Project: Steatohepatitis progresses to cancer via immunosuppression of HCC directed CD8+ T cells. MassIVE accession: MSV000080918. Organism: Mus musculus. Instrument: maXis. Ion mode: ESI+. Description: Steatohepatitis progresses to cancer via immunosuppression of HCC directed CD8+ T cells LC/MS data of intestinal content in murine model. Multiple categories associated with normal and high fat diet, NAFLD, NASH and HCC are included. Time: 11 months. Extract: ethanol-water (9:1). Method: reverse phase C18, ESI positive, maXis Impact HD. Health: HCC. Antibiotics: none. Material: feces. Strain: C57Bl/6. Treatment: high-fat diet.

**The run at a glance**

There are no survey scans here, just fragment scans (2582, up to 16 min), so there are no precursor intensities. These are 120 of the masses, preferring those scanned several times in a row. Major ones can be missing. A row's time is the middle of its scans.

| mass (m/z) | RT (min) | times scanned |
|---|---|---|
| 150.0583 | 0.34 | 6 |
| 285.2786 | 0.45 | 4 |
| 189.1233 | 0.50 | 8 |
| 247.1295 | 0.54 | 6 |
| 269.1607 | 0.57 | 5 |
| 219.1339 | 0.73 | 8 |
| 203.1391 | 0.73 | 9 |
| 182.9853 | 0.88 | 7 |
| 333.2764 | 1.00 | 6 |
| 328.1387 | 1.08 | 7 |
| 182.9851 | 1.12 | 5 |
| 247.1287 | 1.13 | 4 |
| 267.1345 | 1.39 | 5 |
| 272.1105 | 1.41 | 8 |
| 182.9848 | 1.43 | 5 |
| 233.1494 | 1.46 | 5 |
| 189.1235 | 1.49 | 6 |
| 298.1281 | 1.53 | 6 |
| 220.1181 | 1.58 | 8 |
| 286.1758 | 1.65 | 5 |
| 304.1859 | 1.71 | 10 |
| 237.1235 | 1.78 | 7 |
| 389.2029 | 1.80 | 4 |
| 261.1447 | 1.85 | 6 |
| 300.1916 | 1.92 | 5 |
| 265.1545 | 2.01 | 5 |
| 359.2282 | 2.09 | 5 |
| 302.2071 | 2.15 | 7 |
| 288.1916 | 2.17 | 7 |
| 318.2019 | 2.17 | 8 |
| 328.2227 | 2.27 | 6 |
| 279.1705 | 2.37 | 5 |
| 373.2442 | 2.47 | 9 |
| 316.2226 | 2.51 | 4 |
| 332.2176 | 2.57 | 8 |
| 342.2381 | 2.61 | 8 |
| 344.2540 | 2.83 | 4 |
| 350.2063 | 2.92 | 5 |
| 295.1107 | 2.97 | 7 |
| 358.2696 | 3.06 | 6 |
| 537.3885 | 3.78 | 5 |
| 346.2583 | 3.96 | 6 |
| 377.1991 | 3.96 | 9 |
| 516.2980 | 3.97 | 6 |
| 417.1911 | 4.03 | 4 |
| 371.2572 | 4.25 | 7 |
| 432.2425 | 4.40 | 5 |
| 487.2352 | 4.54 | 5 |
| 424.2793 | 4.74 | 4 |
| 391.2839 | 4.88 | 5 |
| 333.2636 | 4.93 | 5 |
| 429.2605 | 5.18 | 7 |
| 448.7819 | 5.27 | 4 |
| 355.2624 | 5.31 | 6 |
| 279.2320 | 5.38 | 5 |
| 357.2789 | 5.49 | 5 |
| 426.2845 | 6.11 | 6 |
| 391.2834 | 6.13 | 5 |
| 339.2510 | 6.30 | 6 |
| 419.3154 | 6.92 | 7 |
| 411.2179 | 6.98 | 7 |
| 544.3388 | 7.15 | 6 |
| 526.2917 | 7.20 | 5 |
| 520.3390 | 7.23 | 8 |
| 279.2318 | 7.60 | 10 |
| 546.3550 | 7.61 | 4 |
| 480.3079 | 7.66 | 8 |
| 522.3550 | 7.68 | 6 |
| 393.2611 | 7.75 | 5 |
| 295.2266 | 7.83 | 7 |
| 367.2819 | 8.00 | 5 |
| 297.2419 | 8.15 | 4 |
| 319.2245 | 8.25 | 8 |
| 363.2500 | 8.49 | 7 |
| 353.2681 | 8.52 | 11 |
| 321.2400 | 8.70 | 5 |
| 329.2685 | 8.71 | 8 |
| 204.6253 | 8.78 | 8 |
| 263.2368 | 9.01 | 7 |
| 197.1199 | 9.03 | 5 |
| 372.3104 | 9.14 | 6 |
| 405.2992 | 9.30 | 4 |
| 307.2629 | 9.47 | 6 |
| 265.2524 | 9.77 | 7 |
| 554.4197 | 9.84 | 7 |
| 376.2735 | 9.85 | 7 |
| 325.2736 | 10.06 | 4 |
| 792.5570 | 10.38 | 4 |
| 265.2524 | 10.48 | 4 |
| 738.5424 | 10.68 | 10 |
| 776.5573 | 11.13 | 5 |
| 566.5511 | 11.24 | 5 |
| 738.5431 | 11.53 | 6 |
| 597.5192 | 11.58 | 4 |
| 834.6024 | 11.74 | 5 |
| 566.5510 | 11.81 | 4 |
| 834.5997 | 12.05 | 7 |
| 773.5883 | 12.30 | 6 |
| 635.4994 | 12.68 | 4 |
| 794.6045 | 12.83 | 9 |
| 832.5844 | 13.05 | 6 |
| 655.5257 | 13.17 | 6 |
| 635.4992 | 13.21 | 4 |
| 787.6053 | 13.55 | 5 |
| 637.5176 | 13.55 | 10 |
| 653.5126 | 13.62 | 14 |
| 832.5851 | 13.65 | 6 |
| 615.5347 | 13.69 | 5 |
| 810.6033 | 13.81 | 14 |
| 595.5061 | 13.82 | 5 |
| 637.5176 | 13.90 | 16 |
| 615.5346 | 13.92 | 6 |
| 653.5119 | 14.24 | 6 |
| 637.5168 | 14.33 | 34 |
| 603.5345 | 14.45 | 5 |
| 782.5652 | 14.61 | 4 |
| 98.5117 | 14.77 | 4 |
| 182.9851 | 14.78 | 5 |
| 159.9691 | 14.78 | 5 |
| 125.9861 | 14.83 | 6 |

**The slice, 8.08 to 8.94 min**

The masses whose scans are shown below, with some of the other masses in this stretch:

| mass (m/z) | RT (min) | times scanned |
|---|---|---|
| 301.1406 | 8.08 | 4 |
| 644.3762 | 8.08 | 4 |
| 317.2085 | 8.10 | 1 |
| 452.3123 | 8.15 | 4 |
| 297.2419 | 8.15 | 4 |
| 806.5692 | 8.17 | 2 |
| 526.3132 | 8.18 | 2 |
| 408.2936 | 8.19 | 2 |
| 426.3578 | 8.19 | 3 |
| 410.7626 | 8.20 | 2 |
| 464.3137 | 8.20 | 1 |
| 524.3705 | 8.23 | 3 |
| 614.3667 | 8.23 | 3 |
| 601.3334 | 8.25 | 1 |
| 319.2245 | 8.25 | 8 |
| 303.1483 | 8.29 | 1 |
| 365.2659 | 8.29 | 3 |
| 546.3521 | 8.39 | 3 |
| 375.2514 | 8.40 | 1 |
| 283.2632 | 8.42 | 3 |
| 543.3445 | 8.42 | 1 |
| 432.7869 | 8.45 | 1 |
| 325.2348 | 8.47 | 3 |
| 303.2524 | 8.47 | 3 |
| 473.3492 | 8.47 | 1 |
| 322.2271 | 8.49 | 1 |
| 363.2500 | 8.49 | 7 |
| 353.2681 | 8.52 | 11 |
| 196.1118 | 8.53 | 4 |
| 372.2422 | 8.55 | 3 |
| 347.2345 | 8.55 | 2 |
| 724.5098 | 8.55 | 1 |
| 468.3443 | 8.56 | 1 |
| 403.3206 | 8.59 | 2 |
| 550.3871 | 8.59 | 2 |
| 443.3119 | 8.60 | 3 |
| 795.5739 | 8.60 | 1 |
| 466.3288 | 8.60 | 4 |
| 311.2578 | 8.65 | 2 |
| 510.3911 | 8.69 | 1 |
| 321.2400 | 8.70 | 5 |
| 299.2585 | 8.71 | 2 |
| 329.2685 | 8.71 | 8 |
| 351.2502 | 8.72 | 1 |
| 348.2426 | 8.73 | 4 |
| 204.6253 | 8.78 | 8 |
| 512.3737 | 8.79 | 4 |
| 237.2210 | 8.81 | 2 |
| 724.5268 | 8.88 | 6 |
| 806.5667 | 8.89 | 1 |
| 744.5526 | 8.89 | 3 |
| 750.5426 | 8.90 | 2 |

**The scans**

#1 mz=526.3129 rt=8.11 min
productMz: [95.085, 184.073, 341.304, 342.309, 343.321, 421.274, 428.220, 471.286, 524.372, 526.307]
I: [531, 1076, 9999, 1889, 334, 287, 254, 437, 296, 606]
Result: C24H49NO9P+; most likely C24H48NO9P as [M+H]+. No structure assigned. Confidence 0.92. Class: Glycerophospholipids. This scan alone may not settle the call.
Assigned peaks: m/z 341.304 C21H41O3+; m/z 184.073 C5H15NO4P+; m/z 95.085 C7H11+

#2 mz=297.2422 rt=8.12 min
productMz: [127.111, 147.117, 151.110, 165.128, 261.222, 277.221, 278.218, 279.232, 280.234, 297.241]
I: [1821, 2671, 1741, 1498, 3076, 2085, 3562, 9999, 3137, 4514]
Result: The ion is C18H33O3+. Confidence 1.00.
Assigned peaks: m/z 297.241 C18H33O3+ precursor; m/z 279.232 C18H31O2+; m/z 261.222 C18H29O+; m/z 165.128 C11H17O+; m/z 147.117 C11H15+

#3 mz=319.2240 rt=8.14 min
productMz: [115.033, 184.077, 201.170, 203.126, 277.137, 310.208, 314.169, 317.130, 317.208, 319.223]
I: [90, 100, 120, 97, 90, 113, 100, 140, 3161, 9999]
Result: No confident match or formula.

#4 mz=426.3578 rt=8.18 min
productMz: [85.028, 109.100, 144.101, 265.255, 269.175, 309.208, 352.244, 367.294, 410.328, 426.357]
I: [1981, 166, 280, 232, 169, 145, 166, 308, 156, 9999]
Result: The ion is C25H48NO4+. Confidence 0.98. Class: Fatty Acyls.
Assigned peaks: m/z 426.357 C25H48NO4+ precursor; m/z 269.175 C15H25O4+; m/z 144.101 C7H14NO2+; m/z 85.028 C4H5O2+

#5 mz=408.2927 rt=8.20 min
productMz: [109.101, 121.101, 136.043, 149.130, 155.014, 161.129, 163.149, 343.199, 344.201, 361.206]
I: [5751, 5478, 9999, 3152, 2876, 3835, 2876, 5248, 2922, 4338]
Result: Tentative composition C24H42NO2S+. This scan alone may not settle the call.

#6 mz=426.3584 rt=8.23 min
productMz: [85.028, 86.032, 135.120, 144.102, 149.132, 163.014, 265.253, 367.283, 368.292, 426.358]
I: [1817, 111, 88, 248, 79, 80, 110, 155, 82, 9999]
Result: Fragments are those of a acylcarnitine. Mass fits CAR 18:1, C25H47NO4, as [M+H]+.
Assigned peaks: m/z 426.358 C25H48NO4+ precursor; m/z 367.283 C22H39O4+; m/z 265.253 C18H33O+; m/z 149.132 C11H17+; m/z 144.102 C7H14NO2+; m/z 85.028 C4H5O2+

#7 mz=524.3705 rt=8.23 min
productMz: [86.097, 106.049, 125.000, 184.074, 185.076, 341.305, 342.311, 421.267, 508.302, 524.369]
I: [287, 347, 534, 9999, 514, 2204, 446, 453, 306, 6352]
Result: The ion is C26H55NO7P+. Confidence 1.00. Class: Glycerophospholipids.
Assigned peaks: m/z 524.369 C26H55NO7P+ precursor; m/z 341.305 C21H41O3+; m/z 184.074 C5H15NO4P+; m/z 125.000 C2H6O4P+

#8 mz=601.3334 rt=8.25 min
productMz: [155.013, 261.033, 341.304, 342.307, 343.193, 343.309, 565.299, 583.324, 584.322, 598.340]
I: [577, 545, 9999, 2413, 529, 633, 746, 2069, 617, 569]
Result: A weak lead: LPI 18:0, C27H53O12P, [M+H]+. This scan alone may not settle the call. Confidence 0.69.
Assigned peaks: m/z 583.324 C27H52O11P+; m/z 341.304 C21H41O3+

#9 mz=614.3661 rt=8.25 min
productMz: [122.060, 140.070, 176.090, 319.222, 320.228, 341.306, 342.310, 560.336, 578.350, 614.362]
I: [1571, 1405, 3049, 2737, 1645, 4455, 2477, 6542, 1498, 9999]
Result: Precursor loses 3 H2O to 560.336. Low-mass fragments fit 122.060 C7H8NO+.

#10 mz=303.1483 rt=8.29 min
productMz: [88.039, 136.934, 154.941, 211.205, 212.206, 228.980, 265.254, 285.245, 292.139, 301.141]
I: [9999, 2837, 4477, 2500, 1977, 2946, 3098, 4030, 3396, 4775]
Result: Low-mass fragments fit 88.039 C3H6NO2+.

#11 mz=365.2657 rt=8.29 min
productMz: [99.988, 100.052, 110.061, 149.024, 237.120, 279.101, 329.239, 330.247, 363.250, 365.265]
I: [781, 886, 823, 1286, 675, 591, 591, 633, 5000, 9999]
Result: Tentative composition C20H38NaO4+. Another ion of the same compound would help confirm this.

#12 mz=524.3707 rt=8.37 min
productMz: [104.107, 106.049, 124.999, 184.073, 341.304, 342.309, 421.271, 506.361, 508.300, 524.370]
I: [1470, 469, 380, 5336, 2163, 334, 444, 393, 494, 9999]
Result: Level 3: LPC 18:0 | C26H54NO7P | [M+H]+.
Assigned peaks: m/z 524.370 C26H55NO7P+ precursor; m/z 506.361 C26H53NO6P+; m/z 421.271 C21H42O6P+; m/z 341.304 C21H41O3+; m/z 184.073 C5H15NO4P+; m/z 124.999 C2H6O4P+; m/z 106.049 C3H8NO3+; m/z 104.107 C5H14NO+

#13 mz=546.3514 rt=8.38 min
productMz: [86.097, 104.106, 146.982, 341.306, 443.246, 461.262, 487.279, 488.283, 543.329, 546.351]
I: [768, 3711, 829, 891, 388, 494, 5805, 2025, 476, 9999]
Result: Likely the lipid LPC 18:0 (C26H54NO7P, [M+Na]+). This scan alone may not settle the call. Confidence 0.75.
Assigned peaks: m/z 546.351 C26H54NNaO7P+ precursor; m/z 487.279 C23H45NaO7P+; m/z 461.262 C21H43NaO7P+; m/z 146.982 C2H5NaO4P+; m/z 86.097 C5H12N+

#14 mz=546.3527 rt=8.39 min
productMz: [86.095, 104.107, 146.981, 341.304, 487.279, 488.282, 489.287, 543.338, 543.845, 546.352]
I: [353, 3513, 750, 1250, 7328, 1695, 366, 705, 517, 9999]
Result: LPC 18:0, C26H54NO7P, [M+Na]+ (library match). Compound class: lysophosphatidylcholine.
Assigned peaks: m/z 546.352 C26H54NNaO7P+ precursor; m/z 487.279 C23H45NaO7P+; m/z 341.304 C21H41O3+; m/z 146.981 C2H5NaO4P+; m/z 104.107 C5H14NO+

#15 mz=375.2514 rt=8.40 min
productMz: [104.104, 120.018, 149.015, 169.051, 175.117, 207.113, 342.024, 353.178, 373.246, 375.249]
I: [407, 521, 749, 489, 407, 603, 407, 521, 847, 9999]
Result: Tentative composition C21H36NaO4+. Another ion of the same compound would help confirm this.

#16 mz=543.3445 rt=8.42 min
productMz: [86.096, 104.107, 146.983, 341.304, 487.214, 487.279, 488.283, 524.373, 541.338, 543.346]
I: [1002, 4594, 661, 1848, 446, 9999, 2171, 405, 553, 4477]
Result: Low-mass fragments fit 104.107 C5H14NO+, 86.096 C5H12N+.

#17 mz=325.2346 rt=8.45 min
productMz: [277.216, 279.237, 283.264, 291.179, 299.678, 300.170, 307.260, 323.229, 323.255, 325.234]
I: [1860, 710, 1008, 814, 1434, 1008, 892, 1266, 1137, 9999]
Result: The ion is C17H34NaO4+. Another ion of the same compound would help confirm this.

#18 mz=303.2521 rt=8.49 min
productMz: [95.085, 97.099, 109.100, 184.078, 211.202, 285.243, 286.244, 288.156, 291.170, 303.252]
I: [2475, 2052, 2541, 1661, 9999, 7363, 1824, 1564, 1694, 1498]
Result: The ion is C17H35O4+. Much of the strong signal is not assigned to this ion.

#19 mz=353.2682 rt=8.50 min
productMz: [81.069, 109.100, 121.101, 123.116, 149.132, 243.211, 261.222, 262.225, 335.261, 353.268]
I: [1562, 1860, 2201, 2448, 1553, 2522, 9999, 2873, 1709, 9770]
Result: The ion is C21H37O4+. Confidence 1.00. Class: Fatty Acyls.
Assigned peaks: m/z 353.268 C21H37O4+ precursor; m/z 261.222 C18H29O+; m/z 243.211 C18H27+; m/z 149.132 C11H17+; m/z 123.116 C9H15+; m/z 121.101 C9H13+; m/z 109.100 C8H13+; m/z 81.069 C6H9+

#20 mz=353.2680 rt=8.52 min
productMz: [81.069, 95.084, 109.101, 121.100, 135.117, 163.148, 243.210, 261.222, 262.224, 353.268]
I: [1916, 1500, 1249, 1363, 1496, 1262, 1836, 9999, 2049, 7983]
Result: The ion is C21H37O4+. Confidence 1.00. Class: Fatty Acyls.
Assigned peaks: m/z 353.268 C21H37O4+ precursor; m/z 261.222 C18H29O+; m/z 243.210 C18H27+; m/z 163.148 C12H19+; m/z 135.117 C10H15+; m/z 121.100 C9H13+; m/z 109.101 C8H13+

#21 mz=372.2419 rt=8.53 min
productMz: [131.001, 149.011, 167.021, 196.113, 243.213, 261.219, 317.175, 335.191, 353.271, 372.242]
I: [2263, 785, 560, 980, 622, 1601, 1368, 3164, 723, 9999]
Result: Unknown.

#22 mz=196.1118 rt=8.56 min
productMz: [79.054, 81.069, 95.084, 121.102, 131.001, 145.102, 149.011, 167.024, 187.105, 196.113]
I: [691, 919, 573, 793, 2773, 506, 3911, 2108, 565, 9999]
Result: No confident match or formula.

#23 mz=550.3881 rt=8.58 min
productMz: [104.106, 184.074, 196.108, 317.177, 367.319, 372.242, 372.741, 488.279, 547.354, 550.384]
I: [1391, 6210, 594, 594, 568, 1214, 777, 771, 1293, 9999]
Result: [M+H]+ of LPC 20:1, C28H56NO7P (rule-based lipid annotation). Double-bond position and branching are not determined.
Assigned peaks: m/z 550.384 C28H57NO7P+ precursor; m/z 367.319 C23H43O3+; m/z 104.106 C5H14NO+

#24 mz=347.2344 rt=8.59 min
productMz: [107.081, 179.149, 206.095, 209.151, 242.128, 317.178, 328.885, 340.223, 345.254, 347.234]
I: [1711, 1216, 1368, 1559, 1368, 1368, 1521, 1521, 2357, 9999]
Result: Low-mass fragments fit 107.081 C3H11N2O2+.

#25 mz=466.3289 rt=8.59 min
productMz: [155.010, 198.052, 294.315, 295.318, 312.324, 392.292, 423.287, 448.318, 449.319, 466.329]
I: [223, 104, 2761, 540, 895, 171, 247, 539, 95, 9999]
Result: C23H49NO6P+; most likely C23H48NO6P as [M+H]+. No structure assigned. Confidence 0.97. Class: Glycerophospholipids.
Assigned peaks: m/z 466.329 C23H49NO6P+ precursor; m/z 448.318 C23H47NO5P+; m/z 423.287 C21H44O6P+; m/z 392.292 C20H43NO4P+; m/z 294.315 C20H40N+; m/z 155.010 C3H8O5P+
Structure candidates for C23H48NO6P [M+H]+, most likely first: CCCCCCCCC=CCCCCCCCCNCCOP(=O)(O)OCC(O)CO (in silico): 0.09; something else: 0.91

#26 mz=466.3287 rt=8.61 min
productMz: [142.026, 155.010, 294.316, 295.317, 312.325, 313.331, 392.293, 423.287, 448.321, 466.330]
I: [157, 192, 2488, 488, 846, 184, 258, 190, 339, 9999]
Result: C23H49NO6P+; most likely C23H48NO6P as [M+H]+. No structure assigned. Confidence 0.97. Class: Glycerophospholipids.
Assigned peaks: m/z 466.330 C23H49NO6P+ precursor; m/z 423.287 C21H44O6P+; m/z 392.293 C20H43NO4P+; m/z 312.325 C20H42NO+; m/z 294.316 C20H40N+; m/z 155.010 C3H8O5P+; m/z 142.026 C2H9NO4P+
Structure candidates for C23H48NO6P [M+H]+, most likely first: CCCCCCCCC=CCCCCCCCCNCCOP(=O)(O)OCC(O)CO (in silico): 0.09; something else: 0.91

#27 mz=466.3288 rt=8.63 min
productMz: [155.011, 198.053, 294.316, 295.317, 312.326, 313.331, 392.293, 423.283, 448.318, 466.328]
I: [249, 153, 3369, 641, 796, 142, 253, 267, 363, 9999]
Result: C23H49NO6P+; most likely C23H48NO6P as [M+H]+. No structure assigned. Confidence 0.97. Class: Glycerophospholipids.
Assigned peaks: m/z 466.328 C23H49NO6P+ precursor; m/z 448.318 C23H47NO5P+; m/z 392.293 C20H43NO4P+; m/z 312.326 C20H42NO+; m/z 294.316 C20H40N+; m/z 198.053 C5H13NO5P+; m/z 155.011 C3H8O5P+
Structure candidates for C23H48NO6P [M+H]+, most likely first: CCCCCCCCC=CCCCCCCCCNCCOP(=O)(O)OCC(O)CO (in silico): 0.09; something else: 0.91

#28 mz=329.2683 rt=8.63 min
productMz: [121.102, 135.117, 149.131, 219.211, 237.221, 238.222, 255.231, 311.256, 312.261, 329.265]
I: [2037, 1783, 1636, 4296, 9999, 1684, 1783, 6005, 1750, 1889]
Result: A weak lead: MG 16:1, C19H36O4, [M+H]+. This scan alone may not settle the call. Confidence 0.69.
Assigned peaks: m/z 329.265 C19H37O4+ precursor; m/z 255.231 C16H31O2+; m/z 237.221 C16H29O+; m/z 219.211 C16H27+; m/z 135.117 C10H15+; m/z 121.102 C9H13+

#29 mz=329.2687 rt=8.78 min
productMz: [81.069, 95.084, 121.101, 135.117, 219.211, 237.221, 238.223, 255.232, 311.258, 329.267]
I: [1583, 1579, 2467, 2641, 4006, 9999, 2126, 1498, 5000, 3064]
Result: The ion is C19H37O4+. Confidence 1.00.
Assigned peaks: m/z 329.267 C19H37O4+ precursor; m/z 311.258 C19H35O3+; m/z 255.232 C16H31O2+; m/z 237.221 C16H29O+; m/z 219.211 C16H27+; m/z 135.117 C10H15+; m/z 121.101 C9H13+; m/z 81.069 C6H9+

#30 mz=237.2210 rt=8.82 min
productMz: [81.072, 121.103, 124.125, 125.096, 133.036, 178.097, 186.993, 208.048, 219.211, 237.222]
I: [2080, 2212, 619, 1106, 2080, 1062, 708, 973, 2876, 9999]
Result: Tentative composition C16H29O+.

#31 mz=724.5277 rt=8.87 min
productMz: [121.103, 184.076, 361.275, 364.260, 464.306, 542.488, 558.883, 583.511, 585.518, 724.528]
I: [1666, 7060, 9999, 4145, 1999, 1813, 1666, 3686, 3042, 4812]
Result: The ion is C41H75NO7P+. Confidence 0.98. Class: Glycerophospholipids.
Assigned peaks: m/z 724.528 C41H75NO7P+ precursor; m/z 464.306 C27H45O4P+•; m/z 364.260 C18H39NO4P+; m/z 361.275 C23H37O3+; m/z 184.076 C12H10NO+

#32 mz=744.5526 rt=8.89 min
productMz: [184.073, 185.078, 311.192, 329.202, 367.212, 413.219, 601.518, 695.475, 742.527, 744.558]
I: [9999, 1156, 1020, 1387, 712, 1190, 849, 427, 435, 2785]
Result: The ion is C41H79NO8P+. Confidence 0.99. Class: Glycerophospholipids.
Assigned peaks: m/z 744.558 C41H79NO8P+ precursor; m/z 601.518 C39H69O4+; m/z 184.073 C5H15NO4P+

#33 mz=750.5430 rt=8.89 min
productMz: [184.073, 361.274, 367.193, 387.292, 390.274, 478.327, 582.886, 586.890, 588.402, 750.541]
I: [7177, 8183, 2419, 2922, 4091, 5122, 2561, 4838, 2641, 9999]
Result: Tentative composition C43H77NO7P+.

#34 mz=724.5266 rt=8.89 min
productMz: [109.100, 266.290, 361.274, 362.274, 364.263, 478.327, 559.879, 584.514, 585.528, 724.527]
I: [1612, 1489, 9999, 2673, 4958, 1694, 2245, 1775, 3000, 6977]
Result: The ion is C41H75NO7P+. Confidence 0.90. Class: Glycerophospholipids.
Assigned peaks: m/z 724.527 C41H75NO7P+ precursor; m/z 584.514 C35H71NO3P+; m/z 478.327 C24H49NO6P+; m/z 364.263 C25H34NO+; m/z 361.274 C23H37O3+

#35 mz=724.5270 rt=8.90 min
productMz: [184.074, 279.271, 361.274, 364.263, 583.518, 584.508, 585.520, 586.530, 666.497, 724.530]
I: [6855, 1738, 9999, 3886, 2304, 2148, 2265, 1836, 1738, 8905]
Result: Tentative composition C41H75NO7P+. Confidence 0.86. Class: Glycerophospholipids.
Assigned peaks: m/z 724.530 C41H75NO7P+ precursor; m/z 666.497 C39H71O6P+•; m/z 364.263 C25H34NO+; m/z 361.274 C23H37O3+; m/z 184.074 C5H15NO4P+

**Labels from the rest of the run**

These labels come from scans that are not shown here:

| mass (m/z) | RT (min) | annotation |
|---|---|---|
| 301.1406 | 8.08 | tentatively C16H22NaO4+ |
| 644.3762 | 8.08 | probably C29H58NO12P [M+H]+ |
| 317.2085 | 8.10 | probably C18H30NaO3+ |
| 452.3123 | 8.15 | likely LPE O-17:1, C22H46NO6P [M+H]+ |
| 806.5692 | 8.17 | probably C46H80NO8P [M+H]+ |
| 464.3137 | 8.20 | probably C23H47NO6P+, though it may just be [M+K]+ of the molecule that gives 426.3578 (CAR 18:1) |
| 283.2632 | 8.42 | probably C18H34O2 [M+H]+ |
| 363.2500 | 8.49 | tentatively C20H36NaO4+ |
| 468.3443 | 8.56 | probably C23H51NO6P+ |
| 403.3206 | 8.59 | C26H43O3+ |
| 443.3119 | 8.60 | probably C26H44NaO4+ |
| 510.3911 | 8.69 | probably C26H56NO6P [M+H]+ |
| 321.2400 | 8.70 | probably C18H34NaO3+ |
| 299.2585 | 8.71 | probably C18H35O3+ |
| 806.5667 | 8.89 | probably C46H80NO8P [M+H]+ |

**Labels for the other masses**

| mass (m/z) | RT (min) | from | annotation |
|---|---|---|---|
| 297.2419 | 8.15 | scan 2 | C18H33O3+ |
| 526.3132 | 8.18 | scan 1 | probably C24H48NO9P [M+H]+ |
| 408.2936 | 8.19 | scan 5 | tentatively C24H42NO2S+ |
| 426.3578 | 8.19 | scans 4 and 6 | CAR 18:1, C25H47NO4 [M+H]+ |
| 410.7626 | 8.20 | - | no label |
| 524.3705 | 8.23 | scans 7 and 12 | LPC 18:0, C26H54NO7P [M+H]+ |
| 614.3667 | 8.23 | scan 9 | no label |
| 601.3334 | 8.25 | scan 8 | tentatively LPI 18:0, C27H53O12P [M+H]+ |
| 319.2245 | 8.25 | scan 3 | no label |
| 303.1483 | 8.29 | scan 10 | no label |
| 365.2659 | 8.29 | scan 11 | tentatively C20H38NaO4+ |
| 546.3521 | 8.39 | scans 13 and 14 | likely LPC 18:0, C26H54NO7P [M+Na]+ |
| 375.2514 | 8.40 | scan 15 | tentatively C21H36NaO4+ |
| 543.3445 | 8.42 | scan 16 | no label |
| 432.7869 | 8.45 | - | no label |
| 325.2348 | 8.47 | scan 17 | probably C17H34NaO4+ |
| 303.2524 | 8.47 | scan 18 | probably C17H35O4+ (the spectrum may be mixed) |
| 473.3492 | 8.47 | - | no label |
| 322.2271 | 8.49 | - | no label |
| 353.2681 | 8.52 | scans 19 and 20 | C21H37O4+ |
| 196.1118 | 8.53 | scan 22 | no label |
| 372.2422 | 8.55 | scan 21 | no label |
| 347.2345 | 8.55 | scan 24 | no label |
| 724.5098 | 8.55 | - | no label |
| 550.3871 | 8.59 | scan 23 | LPC 20:1, C28H56NO7P [M+H]+ |
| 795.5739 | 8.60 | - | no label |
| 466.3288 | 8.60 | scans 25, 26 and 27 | probably C23H48NO6P [M+H]+ |
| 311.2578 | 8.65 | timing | probably [M+H-H2O]+ of the molecule that gives 329.2685 (tentatively MG 16:1) |
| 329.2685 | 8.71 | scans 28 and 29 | tentatively MG 16:1, C19H36O4 [M+H]+ |
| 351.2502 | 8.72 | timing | probably [M+Na]+ of the molecule that gives 329.2685 (tentatively MG 16:1) |
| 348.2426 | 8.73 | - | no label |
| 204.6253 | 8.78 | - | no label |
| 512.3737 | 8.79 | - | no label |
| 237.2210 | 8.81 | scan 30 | tentatively C16H29O+ |
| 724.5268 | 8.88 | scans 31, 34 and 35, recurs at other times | C41H75NO7P+ (perhaps background, or a peak's tail) |
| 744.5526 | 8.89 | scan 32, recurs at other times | C41H79NO8P+ (perhaps background, or a peak's tail) |
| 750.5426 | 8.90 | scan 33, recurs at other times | tentatively C43H77NO7P+ (perhaps background, or a peak's tail) |

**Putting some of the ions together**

- At 8.71 min, 3 masses probably come from one molecule, tentatively MG 16:1 (C19H36O4): 329.2685 [M+H]+, 351.2502 [M+Na]+ and 311.2578 [M+H-H2O]+.